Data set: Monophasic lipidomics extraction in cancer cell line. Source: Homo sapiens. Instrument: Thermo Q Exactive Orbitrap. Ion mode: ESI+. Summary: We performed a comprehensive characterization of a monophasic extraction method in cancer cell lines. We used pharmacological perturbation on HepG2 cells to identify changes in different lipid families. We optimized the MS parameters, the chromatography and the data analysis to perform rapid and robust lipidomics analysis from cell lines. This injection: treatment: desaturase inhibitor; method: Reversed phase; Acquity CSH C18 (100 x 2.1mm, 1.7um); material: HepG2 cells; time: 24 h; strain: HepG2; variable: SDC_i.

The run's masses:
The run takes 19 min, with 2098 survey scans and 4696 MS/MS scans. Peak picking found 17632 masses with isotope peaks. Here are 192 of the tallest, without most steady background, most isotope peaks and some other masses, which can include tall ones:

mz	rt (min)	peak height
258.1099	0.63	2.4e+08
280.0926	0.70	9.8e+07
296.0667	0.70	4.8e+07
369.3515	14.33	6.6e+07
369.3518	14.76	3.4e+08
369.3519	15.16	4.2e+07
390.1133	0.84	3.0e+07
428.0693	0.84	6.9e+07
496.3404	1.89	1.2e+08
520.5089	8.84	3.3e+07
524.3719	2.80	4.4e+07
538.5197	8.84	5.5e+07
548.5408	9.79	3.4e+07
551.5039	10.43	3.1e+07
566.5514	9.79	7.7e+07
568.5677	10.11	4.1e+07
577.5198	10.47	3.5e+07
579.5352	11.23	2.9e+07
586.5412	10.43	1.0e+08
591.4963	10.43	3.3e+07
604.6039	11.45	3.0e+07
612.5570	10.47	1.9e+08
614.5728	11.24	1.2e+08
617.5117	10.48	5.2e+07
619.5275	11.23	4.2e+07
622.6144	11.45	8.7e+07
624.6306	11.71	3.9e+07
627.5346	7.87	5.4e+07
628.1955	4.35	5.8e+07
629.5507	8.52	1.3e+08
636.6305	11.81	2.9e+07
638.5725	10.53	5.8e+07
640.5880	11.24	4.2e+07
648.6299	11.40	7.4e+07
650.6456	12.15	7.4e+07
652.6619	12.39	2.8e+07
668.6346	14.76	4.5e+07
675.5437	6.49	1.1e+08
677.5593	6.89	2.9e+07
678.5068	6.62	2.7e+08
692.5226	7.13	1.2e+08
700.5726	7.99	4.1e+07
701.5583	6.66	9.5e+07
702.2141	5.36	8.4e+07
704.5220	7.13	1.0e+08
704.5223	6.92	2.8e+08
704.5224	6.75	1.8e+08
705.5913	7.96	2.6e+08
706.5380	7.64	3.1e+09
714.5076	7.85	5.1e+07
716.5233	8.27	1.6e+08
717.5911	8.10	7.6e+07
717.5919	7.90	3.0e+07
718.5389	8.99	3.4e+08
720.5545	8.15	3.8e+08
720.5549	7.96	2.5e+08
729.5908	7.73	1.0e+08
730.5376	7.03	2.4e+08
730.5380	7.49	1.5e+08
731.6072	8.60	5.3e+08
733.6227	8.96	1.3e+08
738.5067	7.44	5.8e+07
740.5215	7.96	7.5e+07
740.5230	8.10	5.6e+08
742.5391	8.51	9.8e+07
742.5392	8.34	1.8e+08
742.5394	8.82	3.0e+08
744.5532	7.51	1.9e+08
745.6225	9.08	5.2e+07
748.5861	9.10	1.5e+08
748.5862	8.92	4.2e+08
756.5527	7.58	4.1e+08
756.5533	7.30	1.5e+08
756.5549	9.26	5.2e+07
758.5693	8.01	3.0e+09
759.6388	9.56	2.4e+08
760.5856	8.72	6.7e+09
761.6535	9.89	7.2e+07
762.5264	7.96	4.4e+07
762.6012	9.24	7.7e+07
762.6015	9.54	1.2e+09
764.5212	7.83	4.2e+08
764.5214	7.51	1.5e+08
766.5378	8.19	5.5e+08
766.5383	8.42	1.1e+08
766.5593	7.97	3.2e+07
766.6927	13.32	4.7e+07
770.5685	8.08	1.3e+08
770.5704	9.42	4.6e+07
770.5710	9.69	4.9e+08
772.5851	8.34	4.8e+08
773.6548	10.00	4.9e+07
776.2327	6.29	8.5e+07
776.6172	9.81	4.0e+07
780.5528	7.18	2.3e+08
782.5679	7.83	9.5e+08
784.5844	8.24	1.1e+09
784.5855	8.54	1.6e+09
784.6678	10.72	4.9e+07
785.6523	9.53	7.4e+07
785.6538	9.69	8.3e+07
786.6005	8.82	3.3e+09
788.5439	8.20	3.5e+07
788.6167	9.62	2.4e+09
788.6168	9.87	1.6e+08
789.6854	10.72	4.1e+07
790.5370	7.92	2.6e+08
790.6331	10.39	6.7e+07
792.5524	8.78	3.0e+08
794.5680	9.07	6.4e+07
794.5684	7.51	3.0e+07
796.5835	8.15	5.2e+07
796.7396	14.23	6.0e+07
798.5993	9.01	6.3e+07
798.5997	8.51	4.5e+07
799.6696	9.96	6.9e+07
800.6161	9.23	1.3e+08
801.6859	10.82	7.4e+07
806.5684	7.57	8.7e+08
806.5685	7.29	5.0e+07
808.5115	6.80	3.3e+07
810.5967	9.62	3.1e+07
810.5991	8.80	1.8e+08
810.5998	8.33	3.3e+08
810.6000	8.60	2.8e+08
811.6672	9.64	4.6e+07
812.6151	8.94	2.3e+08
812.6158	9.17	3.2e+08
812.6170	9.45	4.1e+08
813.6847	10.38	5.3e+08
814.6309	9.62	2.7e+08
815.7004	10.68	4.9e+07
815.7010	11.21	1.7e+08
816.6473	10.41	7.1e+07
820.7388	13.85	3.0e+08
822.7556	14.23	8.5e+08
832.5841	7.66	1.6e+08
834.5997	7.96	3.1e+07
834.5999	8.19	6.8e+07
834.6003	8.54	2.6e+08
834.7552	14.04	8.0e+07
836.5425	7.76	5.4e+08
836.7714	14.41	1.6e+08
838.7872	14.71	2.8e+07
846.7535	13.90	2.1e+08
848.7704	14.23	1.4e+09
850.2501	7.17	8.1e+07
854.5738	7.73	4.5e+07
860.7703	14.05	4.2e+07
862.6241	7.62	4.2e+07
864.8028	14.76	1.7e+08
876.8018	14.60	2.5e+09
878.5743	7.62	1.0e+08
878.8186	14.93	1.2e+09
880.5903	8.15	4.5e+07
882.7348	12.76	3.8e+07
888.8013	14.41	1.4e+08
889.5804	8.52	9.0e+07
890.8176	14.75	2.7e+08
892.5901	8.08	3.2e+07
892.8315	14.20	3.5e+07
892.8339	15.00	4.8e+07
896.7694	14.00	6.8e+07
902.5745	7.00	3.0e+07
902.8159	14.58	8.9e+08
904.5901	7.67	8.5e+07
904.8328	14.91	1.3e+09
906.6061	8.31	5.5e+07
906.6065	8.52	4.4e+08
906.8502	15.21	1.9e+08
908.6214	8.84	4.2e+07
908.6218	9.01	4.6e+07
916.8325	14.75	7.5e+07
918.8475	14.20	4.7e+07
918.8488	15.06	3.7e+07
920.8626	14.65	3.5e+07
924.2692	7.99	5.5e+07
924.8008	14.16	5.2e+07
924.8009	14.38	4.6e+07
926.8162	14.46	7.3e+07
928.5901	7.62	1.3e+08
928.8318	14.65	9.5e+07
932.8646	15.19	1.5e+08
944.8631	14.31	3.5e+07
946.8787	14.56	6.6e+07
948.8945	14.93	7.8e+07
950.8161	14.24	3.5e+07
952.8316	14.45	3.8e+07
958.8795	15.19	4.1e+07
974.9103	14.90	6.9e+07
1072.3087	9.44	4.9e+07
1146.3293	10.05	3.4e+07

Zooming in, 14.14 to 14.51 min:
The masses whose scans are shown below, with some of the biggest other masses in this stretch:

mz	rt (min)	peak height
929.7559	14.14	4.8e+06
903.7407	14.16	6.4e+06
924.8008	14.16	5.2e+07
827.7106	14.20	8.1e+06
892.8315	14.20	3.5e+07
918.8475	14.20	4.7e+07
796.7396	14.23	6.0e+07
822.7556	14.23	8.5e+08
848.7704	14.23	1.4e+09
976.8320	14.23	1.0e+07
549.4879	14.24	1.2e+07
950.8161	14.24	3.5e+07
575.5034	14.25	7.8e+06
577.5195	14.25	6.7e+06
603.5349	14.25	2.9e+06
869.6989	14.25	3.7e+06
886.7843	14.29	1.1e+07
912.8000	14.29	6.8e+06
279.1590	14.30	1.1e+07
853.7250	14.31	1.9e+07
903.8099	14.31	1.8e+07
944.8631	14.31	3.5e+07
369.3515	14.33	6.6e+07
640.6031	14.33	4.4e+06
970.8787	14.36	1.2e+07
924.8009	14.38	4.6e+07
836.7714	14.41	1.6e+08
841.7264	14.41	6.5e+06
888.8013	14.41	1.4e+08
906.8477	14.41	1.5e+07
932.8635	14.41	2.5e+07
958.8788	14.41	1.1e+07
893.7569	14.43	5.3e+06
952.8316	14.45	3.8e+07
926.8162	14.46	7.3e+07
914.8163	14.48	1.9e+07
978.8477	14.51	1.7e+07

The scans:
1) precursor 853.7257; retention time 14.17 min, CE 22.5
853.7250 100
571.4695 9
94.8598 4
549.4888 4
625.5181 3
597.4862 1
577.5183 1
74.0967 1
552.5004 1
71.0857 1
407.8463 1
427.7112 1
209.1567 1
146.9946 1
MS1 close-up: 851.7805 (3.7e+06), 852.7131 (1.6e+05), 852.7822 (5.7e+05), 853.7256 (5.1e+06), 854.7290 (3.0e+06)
Fragment formulas: 625.5181 C39H70NaO4+, 597.4862 C37H66NaO4+, 549.4888 C35H65O4+, 71.0857 C5H11+. C53H98NaO6+; most likely C53H98O6 as [M+Na]+. No structure assigned. Estimated probability 0.93. Likely class: Glycerolipids.

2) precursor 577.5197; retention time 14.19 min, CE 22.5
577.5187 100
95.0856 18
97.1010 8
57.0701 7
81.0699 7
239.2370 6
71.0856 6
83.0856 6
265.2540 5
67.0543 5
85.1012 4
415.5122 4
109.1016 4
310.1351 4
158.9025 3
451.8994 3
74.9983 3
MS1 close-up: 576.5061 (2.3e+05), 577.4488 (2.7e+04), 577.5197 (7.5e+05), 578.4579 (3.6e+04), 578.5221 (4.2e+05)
Assigned ions: 97.1010 C7H13+, 95.0856 C7H11+. Composition C37H69O4+; not identified further. Estimated probability 1.00.

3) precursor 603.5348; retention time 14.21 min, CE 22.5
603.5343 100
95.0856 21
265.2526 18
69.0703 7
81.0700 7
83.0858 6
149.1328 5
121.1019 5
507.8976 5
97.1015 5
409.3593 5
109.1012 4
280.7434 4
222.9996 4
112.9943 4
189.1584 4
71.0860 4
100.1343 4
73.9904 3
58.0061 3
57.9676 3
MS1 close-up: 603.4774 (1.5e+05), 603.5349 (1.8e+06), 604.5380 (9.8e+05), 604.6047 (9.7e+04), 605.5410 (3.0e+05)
Tentative composition C39H71O4+. Estimated probability 0.80.

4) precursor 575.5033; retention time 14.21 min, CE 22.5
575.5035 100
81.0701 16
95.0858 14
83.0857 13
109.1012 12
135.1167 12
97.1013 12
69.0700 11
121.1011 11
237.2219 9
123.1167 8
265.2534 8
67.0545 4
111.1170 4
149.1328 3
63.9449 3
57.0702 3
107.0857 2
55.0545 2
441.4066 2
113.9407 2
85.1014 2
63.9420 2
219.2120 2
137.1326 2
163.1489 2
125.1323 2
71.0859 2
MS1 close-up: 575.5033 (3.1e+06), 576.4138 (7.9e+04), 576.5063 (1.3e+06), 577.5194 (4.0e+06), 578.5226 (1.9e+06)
Assigned ions: 95.0858 C7H11+, 81.0701 C6H9+. Composition C37H67O4+; not identified further. Estimated probability 0.99.

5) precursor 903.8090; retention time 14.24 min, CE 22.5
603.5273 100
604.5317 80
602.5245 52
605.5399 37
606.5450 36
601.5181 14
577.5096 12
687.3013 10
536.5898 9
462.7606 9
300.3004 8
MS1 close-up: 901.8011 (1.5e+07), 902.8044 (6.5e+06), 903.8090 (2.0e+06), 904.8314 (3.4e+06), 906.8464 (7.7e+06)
Composition C56H107N2O6+; not identified further. This ion alone may not settle the call. Estimated probability 0.94.

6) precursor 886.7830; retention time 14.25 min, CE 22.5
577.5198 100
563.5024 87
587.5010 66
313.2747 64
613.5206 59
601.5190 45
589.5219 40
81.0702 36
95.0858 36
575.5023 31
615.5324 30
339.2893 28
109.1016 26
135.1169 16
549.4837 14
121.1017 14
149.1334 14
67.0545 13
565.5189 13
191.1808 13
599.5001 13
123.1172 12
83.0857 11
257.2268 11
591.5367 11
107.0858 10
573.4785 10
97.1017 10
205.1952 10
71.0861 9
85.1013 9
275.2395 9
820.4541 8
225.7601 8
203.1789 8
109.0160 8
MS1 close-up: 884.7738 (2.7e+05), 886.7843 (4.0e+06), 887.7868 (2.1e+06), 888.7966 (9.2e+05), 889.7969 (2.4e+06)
Assigned ions: 587.5010 C38H67O4+, 577.5198 C37H69O4+, 563.5024 C36H67O4+. triacylglycerol; TG 53:4; C56H100O6; [M+NH4]+. Sum composition; the individual chains are not resolved.

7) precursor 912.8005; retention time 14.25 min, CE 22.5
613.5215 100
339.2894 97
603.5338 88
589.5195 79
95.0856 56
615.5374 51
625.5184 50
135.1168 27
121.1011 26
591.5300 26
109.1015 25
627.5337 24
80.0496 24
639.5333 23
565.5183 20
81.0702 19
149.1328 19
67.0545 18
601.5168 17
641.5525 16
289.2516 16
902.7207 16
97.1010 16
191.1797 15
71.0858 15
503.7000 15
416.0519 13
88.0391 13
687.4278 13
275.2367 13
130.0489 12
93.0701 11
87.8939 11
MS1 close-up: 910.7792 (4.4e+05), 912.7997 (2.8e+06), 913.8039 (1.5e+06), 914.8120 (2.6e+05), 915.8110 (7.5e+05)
Peaks explained: 613.5215 C40H69O4+, 339.2894 C21H39O3+. Composition C58H106NO6+; not identified further. Estimated probability 0.97. Likely class: Glycerolipids.

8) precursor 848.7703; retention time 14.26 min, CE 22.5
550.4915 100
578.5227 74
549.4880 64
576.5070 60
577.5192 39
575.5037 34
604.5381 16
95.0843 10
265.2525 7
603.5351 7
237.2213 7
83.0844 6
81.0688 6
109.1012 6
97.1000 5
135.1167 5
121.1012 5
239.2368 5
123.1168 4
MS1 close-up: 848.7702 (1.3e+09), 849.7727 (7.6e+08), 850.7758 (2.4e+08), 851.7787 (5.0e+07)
Assigned ions: 603.5351 C39H71O4+, 577.5192 C37H69O4+, 575.5037 C37H67O4+, 549.4880 C35H65O4+, 265.2525 C18H33O+, 237.2213 C16H29O+. triacylglycerol; TG 50:2; C53H98O6; [M+NH4]+. Sum composition; the individual chains are not resolved.

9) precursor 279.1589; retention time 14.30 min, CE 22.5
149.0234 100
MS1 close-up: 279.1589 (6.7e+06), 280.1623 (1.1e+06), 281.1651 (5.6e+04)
C16H23O4+; most likely C16H22O4 as [M+H]+. No structure assigned. Estimated probability 0.72. Likely class: Benzene and substituted derivatives.
Structure candidates for C16H22O4 [M+H]+, most likely first: Dibutyl phthalate, CCCCOC(=O)c1ccccc1C(=O)OCCCC (0.44); Diisobutyl phthalate, CC(C)COC(=O)c1ccccc1C(=O)OCC(C)C (0.08); Butyl isobutyl phthalate, CCCCOC(=O)c1ccccc1C(=O)OCC(C)C (0.07); Octyl hydrogen phthalate, CCCCCCCCOC(=O)c1ccccc1C(=O)O (0.06); none of these (0.35)

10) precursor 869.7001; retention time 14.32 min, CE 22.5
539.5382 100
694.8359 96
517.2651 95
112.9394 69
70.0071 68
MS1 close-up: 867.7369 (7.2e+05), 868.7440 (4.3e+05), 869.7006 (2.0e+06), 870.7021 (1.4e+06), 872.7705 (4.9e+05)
Elutes with scan 8, and together they fit one molecule, C53H98O6, as [M+NH4]+ there and [M+K]+ here. So this ion is probably C53H98KO6+.

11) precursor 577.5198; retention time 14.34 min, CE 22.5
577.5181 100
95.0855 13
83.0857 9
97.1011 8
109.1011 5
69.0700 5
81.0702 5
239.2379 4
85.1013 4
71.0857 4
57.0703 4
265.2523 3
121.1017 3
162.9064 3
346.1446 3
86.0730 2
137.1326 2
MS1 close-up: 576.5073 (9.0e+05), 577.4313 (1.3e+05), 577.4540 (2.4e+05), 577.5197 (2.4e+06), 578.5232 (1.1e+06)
Fragments: 97.1011 C7H13+, 95.0855 C7H11+, 83.0857 C6H11+. Composition C37H69O4+; not identified further. Estimated probability 1.00. Likely class: Glycerolipids.

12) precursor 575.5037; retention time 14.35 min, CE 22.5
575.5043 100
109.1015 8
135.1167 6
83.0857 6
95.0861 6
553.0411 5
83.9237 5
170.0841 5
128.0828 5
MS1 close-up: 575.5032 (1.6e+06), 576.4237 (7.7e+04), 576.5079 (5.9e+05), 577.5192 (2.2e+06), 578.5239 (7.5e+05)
Elutes with scan 8, whose fragments include this mass, so it may be a piece broken off in the ion source. Without that clue: Fragments: 135.1167 C10H15+, 109.1015 C8H13+, 95.0861 C7H11+, 83.0857 C6H11+. Tentative composition C37H67O4+. Estimated probability 0.56.

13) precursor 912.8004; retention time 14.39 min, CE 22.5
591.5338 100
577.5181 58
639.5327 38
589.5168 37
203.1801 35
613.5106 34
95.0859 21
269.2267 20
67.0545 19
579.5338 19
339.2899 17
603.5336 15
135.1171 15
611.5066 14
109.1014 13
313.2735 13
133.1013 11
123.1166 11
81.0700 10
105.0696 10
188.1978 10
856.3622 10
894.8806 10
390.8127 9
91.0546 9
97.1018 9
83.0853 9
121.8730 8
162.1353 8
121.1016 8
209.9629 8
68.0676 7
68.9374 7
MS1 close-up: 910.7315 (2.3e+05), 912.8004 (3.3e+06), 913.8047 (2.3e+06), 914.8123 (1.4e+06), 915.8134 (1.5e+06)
Peaks explained: 639.5327 C42H71O4+, 591.5338 C38H71O4+, 589.5168 C38H69O4+, 577.5181 C37H69O4+. Lipid: TG 55:5 (C58H102O6, [M+NH4]+). Sum composition; the individual chains are not resolved.

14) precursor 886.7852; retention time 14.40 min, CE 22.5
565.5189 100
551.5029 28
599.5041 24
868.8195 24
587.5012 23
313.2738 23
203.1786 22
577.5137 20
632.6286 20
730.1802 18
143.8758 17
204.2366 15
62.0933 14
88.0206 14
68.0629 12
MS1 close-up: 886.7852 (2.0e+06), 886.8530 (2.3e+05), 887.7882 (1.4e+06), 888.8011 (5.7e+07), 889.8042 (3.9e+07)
Fragment formulas: 599.5041 C39H67O4+, 565.5189 C36H69O4+, 551.5029 C35H67O4+. Tentative composition C56H104NO6+.

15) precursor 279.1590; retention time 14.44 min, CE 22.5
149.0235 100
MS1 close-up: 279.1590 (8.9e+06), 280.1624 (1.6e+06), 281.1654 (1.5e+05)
C16H23O4+; most likely C16H22O4 as [M+H]+. No structure assigned. Estimated probability 0.77. Likely class: Benzene and substituted derivatives.
Structure candidates for C16H22O4 [M+H]+, most likely first: Dibutyl phthalate, CCCCOC(=O)c1ccccc1C(=O)OCCCC (0.44); Diisobutyl phthalate, CC(C)COC(=O)c1ccccc1C(=O)OCC(C)C (0.09); Butyl isobutyl phthalate, CCCCOC(=O)c1ccccc1C(=O)OCC(C)C (0.07); Octyl hydrogen phthalate, CCCCCCCCOC(=O)c1ccccc1C(=O)O (0.06); none of these (0.34)

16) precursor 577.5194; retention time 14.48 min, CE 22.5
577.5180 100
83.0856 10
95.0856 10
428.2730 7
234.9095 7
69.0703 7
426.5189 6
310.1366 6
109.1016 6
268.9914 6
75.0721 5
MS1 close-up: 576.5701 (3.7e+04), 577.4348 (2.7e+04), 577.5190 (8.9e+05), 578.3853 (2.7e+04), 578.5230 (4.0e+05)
Composition C37H69O4+; not identified further. A better scan would help confirm this.

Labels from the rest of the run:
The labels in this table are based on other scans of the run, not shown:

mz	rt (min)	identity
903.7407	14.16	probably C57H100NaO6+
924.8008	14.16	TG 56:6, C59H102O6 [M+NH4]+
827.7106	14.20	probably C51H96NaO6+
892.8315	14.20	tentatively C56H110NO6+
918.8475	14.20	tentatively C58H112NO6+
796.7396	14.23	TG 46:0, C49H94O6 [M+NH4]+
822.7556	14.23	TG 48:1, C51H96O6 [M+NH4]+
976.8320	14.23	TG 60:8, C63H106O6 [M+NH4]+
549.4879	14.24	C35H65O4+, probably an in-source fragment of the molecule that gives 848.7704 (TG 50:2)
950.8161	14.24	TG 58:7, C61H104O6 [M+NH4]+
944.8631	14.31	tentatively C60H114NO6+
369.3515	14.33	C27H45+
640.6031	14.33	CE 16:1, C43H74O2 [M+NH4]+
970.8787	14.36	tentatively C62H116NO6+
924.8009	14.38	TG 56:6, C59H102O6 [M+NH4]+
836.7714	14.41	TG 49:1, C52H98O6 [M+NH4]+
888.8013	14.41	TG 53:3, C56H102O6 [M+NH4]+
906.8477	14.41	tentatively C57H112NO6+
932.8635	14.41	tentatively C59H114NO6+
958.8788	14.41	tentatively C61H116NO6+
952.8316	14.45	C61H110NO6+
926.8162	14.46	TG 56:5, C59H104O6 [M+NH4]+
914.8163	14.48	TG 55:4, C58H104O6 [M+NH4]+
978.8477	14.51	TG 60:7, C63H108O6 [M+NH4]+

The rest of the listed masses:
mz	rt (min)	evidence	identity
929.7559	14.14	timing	probably [M+Na]+ of the molecule that gives 924.8008 (TG 56:6)
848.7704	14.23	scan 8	TG 50:2, C53H98O6 [M+NH4]+
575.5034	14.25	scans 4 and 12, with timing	C37H67O4+, probably an in-source fragment of the molecule that gives 848.7704 (TG 50:2)
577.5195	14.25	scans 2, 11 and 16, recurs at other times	C37H69O4+ (perhaps background, or a peak's tail)
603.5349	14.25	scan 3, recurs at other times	tentatively C39H71O4+ (perhaps background, or a peak's tail)
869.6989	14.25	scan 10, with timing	probably [M+K]+ of the molecule that gives 848.7704 (TG 50:2)
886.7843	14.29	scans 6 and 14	TG 53:4, C56H100O6 [M+NH4]+
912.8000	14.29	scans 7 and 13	TG 55:5, C58H102O6 [M+NH4]+
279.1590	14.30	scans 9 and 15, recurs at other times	probably C16H22O4 [M+H]+ (perhaps background, or a peak's tail)
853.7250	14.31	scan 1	probably C53H98O6 [M+Na]+
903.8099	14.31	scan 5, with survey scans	probably an isotope peak of 900.8005, and not the ion that its scan alone suggests
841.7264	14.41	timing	probably [M+Na]+ of the molecule that gives 836.7714 (TG 49:1)
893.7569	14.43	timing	probably [M+Na]+ of the molecule that gives 888.8013 (TG 53:3)

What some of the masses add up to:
- At 14.16 min, 2 masses probably come from one molecule, TG 56:6 (C59H102O6): 924.8008 [M+NH4]+ and 929.7559 [M+Na]+.
- At 14.23 min, 4 masses probably come from one molecule, TG 50:2 (C53H98O6): 848.7704 [M+NH4]+, 869.6989 [M+K]+, 549.4879 fragment and 575.5034 fragment.
- At 14.41 min, 2 masses probably come from one molecule, TG 49:1 (C52H98O6): 836.7714 [M+NH4]+ and 841.7264 [M+Na]+.
- At 14.41 min, 2 masses probably come from one molecule, TG 53:3 (C56H102O6): 888.8013 [M+NH4]+ and 893.7569 [M+Na]+.